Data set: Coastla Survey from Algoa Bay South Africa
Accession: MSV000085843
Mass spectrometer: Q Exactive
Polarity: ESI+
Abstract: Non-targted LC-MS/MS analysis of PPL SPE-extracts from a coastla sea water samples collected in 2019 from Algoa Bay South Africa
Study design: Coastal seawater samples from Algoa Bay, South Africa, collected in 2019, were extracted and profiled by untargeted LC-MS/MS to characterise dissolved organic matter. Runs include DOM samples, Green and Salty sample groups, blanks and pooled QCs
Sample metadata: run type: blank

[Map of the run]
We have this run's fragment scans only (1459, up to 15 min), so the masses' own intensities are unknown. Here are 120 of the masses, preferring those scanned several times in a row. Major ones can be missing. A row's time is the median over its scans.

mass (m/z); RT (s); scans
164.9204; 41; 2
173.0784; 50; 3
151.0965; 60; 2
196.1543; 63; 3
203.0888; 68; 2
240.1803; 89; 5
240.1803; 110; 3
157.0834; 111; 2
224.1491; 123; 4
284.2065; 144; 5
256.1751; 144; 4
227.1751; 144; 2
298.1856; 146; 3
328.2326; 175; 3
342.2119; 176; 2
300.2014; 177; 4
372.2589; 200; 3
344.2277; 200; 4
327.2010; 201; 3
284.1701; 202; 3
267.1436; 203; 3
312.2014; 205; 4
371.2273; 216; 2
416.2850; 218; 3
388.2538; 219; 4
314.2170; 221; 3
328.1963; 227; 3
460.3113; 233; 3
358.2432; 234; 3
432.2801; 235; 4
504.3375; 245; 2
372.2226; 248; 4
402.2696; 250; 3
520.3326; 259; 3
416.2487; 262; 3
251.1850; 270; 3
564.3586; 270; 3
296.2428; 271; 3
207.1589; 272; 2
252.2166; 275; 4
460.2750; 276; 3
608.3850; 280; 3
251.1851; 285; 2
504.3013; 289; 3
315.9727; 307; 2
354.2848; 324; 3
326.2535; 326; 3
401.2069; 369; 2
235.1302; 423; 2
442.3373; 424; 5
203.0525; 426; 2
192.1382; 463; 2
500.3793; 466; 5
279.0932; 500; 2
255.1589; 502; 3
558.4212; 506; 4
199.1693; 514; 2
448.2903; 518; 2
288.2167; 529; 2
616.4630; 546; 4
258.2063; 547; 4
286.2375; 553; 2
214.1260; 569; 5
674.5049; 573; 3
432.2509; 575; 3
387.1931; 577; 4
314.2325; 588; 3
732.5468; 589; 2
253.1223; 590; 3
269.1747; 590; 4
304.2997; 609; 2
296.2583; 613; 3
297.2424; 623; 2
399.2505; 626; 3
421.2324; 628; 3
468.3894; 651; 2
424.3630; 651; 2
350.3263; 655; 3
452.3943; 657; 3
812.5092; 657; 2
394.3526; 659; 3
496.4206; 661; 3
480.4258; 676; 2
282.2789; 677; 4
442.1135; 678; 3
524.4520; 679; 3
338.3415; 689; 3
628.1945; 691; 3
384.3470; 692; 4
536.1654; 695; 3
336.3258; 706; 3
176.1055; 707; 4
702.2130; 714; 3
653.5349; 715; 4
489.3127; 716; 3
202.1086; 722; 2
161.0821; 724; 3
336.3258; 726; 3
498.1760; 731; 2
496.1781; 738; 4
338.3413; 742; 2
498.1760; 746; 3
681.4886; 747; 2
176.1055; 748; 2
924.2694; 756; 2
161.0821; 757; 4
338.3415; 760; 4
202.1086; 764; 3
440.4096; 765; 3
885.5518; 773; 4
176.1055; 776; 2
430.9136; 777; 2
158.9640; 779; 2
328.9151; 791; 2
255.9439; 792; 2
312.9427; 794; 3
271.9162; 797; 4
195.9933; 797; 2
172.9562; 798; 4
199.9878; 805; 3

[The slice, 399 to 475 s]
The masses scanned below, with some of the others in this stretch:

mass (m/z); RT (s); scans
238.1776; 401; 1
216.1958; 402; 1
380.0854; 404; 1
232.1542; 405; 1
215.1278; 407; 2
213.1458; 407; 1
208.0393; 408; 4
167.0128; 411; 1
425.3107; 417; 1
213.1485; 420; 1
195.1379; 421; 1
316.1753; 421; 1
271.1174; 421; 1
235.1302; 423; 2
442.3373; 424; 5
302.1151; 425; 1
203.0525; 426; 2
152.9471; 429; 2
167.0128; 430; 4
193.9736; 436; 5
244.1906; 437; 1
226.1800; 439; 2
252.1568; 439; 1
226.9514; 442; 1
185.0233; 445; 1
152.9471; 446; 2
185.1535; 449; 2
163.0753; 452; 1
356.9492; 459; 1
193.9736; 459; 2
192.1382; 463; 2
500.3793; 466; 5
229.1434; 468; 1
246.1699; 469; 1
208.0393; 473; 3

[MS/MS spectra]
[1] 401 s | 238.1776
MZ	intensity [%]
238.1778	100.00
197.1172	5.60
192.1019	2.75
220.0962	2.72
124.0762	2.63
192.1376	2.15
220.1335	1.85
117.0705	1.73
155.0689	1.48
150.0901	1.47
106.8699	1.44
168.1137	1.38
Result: Mass differences fit C2H6O to 192.1376. The ion is C12H25NNaO2+. This ion alone may not settle the call.

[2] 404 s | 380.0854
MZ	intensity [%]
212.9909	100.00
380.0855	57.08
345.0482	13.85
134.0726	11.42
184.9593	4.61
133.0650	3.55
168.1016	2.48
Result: Tentative composition C18H23BrNO3+. Estimated probability 0.77.

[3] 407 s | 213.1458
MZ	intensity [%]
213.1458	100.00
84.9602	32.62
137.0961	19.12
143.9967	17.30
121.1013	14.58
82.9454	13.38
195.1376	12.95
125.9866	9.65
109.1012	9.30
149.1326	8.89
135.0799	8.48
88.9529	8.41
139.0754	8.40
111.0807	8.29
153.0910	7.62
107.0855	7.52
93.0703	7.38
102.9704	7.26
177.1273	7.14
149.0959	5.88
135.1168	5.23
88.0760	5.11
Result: By mass alone: 137.0961 C9H13O+.

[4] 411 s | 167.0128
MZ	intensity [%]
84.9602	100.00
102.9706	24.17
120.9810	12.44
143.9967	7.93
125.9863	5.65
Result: Likely inorganic or metal-containing ion. Estimated probability 0.80.

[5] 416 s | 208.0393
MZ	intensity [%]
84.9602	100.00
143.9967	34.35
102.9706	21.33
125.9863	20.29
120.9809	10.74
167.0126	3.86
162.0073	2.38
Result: Probably not a sample metabolite as such: calcium adduct ion, CaC7H10N3O2+. Estimated probability 0.80.

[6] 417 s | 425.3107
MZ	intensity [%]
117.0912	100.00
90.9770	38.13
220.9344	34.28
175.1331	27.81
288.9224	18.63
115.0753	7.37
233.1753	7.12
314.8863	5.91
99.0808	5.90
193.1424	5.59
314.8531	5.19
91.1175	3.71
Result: Likely PPG (7), CC(O)COC(C)COC(C)COC(C)COC(C)COC(C)COC(C)CO (C21H44O8, [M+H]+). Estimated probability 0.76. Likely class: Organooxygen compounds.
Candidates for C21H44O8 [M+H]+, with the chance of each:
PPG (7), CC(O)COC(C)COC(C)COC(C)COC(C)COC(C)COC(C)CO: 0.76
CC(O)COCC(C)OCC(C)OCC(C)OCC(C)OCC(C)OCC(C)O: 0.04
none of these: 0.20

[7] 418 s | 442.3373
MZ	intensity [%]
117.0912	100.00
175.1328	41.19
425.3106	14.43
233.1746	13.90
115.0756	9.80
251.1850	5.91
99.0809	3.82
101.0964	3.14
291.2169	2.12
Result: Likely PPG (7), CC(O)COC(C)COC(C)COC(C)COC(C)COC(C)COC(C)CO (C21H44O8, [M+NH4]+). Estimated probability 0.76. Likely class: Organooxygen compounds.
Candidates for C21H44O8 [M+NH4]+, with the chance of each:
PPG (7), CC(O)COC(C)COC(C)COC(C)COC(C)COC(C)COC(C)CO: 0.76
CC(O)COCC(C)OCC(C)OCC(C)OCC(C)OCC(C)OCC(C)O: 0.04
none of these: 0.20

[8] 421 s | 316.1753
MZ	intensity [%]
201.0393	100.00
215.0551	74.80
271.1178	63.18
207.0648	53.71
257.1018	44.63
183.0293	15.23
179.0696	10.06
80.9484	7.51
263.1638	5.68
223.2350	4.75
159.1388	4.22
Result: Mass differences fit C2H7N to 271.1178, C3H9N to 257.1018. Likely formula C15H22O6 ([M+NH4]+, ion C15H26NO6+). Estimated probability 0.78.

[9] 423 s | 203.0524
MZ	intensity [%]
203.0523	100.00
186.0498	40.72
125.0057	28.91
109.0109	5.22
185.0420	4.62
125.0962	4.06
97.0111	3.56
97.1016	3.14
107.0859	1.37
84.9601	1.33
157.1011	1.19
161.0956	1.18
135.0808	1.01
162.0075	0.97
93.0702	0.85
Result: Mass differences fit H2O to 185.0420, C6H6 to 125.0057. Tentatively Diphenylsulfoxide, [O-][S+](c1ccccc1)c1ccccc1 (C12H10OS, [M+H]+). Estimated probability 0.64. Likely class: Benzene and substituted derivatives.
Candidates for C12H10OS [M+H]+, with the chance of each:
Diphenylsulfoxide, [O-][S+](c1ccccc1)c1ccccc1: 0.64
none of these: 0.36

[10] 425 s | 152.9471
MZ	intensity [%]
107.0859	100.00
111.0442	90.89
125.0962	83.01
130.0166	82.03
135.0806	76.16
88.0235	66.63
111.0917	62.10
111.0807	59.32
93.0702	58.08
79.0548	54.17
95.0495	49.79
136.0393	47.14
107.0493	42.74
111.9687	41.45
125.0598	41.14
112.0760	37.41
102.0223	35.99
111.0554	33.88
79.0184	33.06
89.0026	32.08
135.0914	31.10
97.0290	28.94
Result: No annotation.

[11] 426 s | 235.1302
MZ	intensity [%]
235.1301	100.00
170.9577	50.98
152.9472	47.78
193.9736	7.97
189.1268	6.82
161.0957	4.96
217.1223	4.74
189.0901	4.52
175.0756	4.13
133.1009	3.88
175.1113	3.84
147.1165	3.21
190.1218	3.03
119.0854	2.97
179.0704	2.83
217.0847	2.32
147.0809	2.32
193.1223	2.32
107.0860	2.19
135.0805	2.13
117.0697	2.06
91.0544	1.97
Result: The ion is C12H20NaO3+. This ion alone may not settle the call.

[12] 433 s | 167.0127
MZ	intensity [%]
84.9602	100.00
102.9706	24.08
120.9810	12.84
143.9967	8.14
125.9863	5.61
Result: Likely inorganic or metal-containing ion. Estimated probability 0.80.

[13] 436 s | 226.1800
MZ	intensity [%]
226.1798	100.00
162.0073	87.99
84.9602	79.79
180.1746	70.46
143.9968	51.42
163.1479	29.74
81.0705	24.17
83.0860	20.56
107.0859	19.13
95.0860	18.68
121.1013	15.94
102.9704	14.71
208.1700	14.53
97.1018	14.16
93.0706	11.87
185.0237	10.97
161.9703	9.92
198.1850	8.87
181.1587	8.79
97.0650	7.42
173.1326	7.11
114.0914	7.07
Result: Mass differences fit H2O to 208.1700, CO to 198.1850, CH2O2 to 180.1746. Tentative composition C13H24NO2+.

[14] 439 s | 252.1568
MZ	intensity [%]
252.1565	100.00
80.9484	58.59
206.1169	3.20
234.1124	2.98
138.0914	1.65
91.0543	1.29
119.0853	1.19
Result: The ion is C12H23NNaO3+. This ion alone may not settle the call.

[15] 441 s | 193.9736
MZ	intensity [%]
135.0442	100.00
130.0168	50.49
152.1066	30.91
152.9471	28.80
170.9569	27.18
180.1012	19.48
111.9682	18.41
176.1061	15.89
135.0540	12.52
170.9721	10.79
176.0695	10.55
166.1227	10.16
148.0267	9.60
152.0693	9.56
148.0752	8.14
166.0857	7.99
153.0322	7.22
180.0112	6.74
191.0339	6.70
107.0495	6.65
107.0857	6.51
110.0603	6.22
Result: No confident match or formula.

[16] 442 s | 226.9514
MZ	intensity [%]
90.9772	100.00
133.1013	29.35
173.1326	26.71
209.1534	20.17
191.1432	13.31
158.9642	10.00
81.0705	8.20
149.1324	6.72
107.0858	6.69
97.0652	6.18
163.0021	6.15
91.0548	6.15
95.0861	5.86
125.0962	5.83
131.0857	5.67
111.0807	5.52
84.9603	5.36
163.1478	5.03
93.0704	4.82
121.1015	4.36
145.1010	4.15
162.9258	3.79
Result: Unknown.

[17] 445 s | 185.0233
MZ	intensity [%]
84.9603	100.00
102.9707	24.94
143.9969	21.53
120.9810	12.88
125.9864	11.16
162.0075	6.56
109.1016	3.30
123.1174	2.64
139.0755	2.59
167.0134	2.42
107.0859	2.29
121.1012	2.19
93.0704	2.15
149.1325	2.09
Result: Probably not a sample metabolite as such: calcium adduct ion, CaC5H9N2O3+. Estimated probability 0.93.

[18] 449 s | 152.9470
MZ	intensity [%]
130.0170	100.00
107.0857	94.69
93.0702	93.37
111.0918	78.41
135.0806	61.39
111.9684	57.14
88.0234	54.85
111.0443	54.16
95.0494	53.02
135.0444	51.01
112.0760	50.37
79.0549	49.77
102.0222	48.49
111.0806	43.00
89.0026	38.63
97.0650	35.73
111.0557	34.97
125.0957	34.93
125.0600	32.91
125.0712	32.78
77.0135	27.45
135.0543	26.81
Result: Not annotated.

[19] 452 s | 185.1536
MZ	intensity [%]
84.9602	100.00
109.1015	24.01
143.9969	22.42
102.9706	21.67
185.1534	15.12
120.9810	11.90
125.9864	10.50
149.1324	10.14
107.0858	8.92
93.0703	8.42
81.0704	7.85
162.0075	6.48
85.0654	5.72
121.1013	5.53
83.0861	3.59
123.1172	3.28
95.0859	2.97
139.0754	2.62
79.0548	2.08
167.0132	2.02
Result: Mass differences fit 2 H2O to 149.1324. Likely formula C11H20O2 ([M+H]+, ion C11H21O2+). Much of the strong signal is not assigned to this ion.

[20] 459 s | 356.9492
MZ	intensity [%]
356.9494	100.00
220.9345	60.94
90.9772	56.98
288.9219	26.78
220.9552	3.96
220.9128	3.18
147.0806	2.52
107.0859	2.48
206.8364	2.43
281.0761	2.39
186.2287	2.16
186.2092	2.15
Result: Likely inorganic or metal-containing ion. Estimated probability 0.65.

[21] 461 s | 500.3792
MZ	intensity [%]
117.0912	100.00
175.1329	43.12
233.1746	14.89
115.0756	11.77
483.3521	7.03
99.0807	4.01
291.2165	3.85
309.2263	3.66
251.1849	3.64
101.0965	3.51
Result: Likely PPG (8), CC(O)COC(C)COC(C)COC(C)COC(C)COC(C)COC(C)COC(C)CO (C24H50O9, [M+NH4]+). Estimated probability 0.77. Likely class: Organooxygen compounds.
Candidates for C24H50O9 [M+NH4]+, with the chance of each:
PPG (8), CC(O)COC(C)COC(C)COC(C)COC(C)COC(C)COC(C)COC(C)CO: 0.77
OCCCOCCCOCCCOCCCOCCCOCCCOCCCOCCCO: 0.05
CC(O)COC(C)COC(C)COC(C)COCC(C)OCC(C)OCC(C)OCC(C)O: 0.04
none of these: 0.14

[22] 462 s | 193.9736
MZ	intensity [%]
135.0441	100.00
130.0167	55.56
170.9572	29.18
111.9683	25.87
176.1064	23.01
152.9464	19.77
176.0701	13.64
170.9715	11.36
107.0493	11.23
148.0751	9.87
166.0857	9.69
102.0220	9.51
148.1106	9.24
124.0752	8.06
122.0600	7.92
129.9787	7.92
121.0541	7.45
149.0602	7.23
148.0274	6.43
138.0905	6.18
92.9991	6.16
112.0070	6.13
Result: Not annotated.

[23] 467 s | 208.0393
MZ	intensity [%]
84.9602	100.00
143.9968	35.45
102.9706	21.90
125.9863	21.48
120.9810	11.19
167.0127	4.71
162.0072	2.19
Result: Probably not a sample metabolite as such: calcium adduct ion, CaC7H10N3O2+. Estimated probability 0.80.

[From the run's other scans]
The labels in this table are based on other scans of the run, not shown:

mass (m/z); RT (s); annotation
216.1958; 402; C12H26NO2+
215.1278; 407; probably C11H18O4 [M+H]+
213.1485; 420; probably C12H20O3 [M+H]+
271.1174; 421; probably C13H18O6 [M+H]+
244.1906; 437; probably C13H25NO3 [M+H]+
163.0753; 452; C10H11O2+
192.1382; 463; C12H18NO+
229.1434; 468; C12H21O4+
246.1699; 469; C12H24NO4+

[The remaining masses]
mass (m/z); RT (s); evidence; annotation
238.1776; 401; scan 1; probably C12H25NNaO2+
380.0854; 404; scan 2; tentatively C18H23BrNO3+
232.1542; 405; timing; probably [M+NH4]+ of the molecule that gives 215.1278 (C11H18O4)
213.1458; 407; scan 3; unassigned
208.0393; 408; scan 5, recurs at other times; probably a calcium adduct ion (perhaps background, or a peak's tail)
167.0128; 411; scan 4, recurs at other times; probably an inorganic or metal-containing ion (perhaps background, or a peak's tail)
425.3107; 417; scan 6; likely PPG (7), C21H44O8 [M+H]+, usually a lab contaminant
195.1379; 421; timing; probably [M+H-H2O]+ of the molecule that gives 213.1485 (C12H20O3)
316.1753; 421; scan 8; probably C15H22O6 [M+NH4]+
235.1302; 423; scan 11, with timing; probably [M+Na]+ of the molecule that gives 213.1485 (C12H20O3)
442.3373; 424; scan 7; likely PPG (7), C21H44O8 [M+NH4]+, usually a lab contaminant
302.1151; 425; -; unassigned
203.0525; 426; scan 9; tentatively Diphenylsulfoxide, C12H10OS [M+H]+, usually a lab contaminant
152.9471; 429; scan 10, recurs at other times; unassigned (perhaps background, or a peak's tail)
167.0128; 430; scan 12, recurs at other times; probably an inorganic or metal-containing ion (perhaps background, or a peak's tail)
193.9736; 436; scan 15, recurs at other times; unassigned (perhaps background, or a peak's tail)
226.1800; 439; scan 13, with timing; probably [M+H-H2O]+ of the molecule that gives 244.1906 (C13H25NO3)
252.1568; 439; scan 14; probably C12H23NNaO3+
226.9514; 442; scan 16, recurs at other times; unassigned (perhaps background, or a peak's tail)
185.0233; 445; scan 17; probably a calcium adduct ion
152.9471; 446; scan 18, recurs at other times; unassigned (perhaps background, or a peak's tail)
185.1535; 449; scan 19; probably C11H20O2 [M+H]+ (the spectrum may be mixed)
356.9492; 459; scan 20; probably an inorganic or metal-containing ion
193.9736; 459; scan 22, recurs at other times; unassigned (perhaps background, or a peak's tail)
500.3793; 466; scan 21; likely PPG (8), C24H50O9 [M+NH4]+, usually a lab contaminant
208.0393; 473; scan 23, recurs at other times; probably a calcium adduct ion (perhaps background, or a peak's tail)

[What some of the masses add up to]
- At 407 s, 2 masses probably come from one molecule, C11H18O4: 215.1278 [M+H]+ and 232.1542 [M+NH4]+.
- At 420 s, 3 masses probably come from one molecule, C12H20O3: 213.1485 [M+H]+, 235.1302 [M+Na]+ and 195.1379 [M+H-H2O]+.
- At 437 s, 2 masses probably come from one molecule, C13H25NO3: 244.1906 [M+H]+ and 226.1800 [M+H-H2O]+.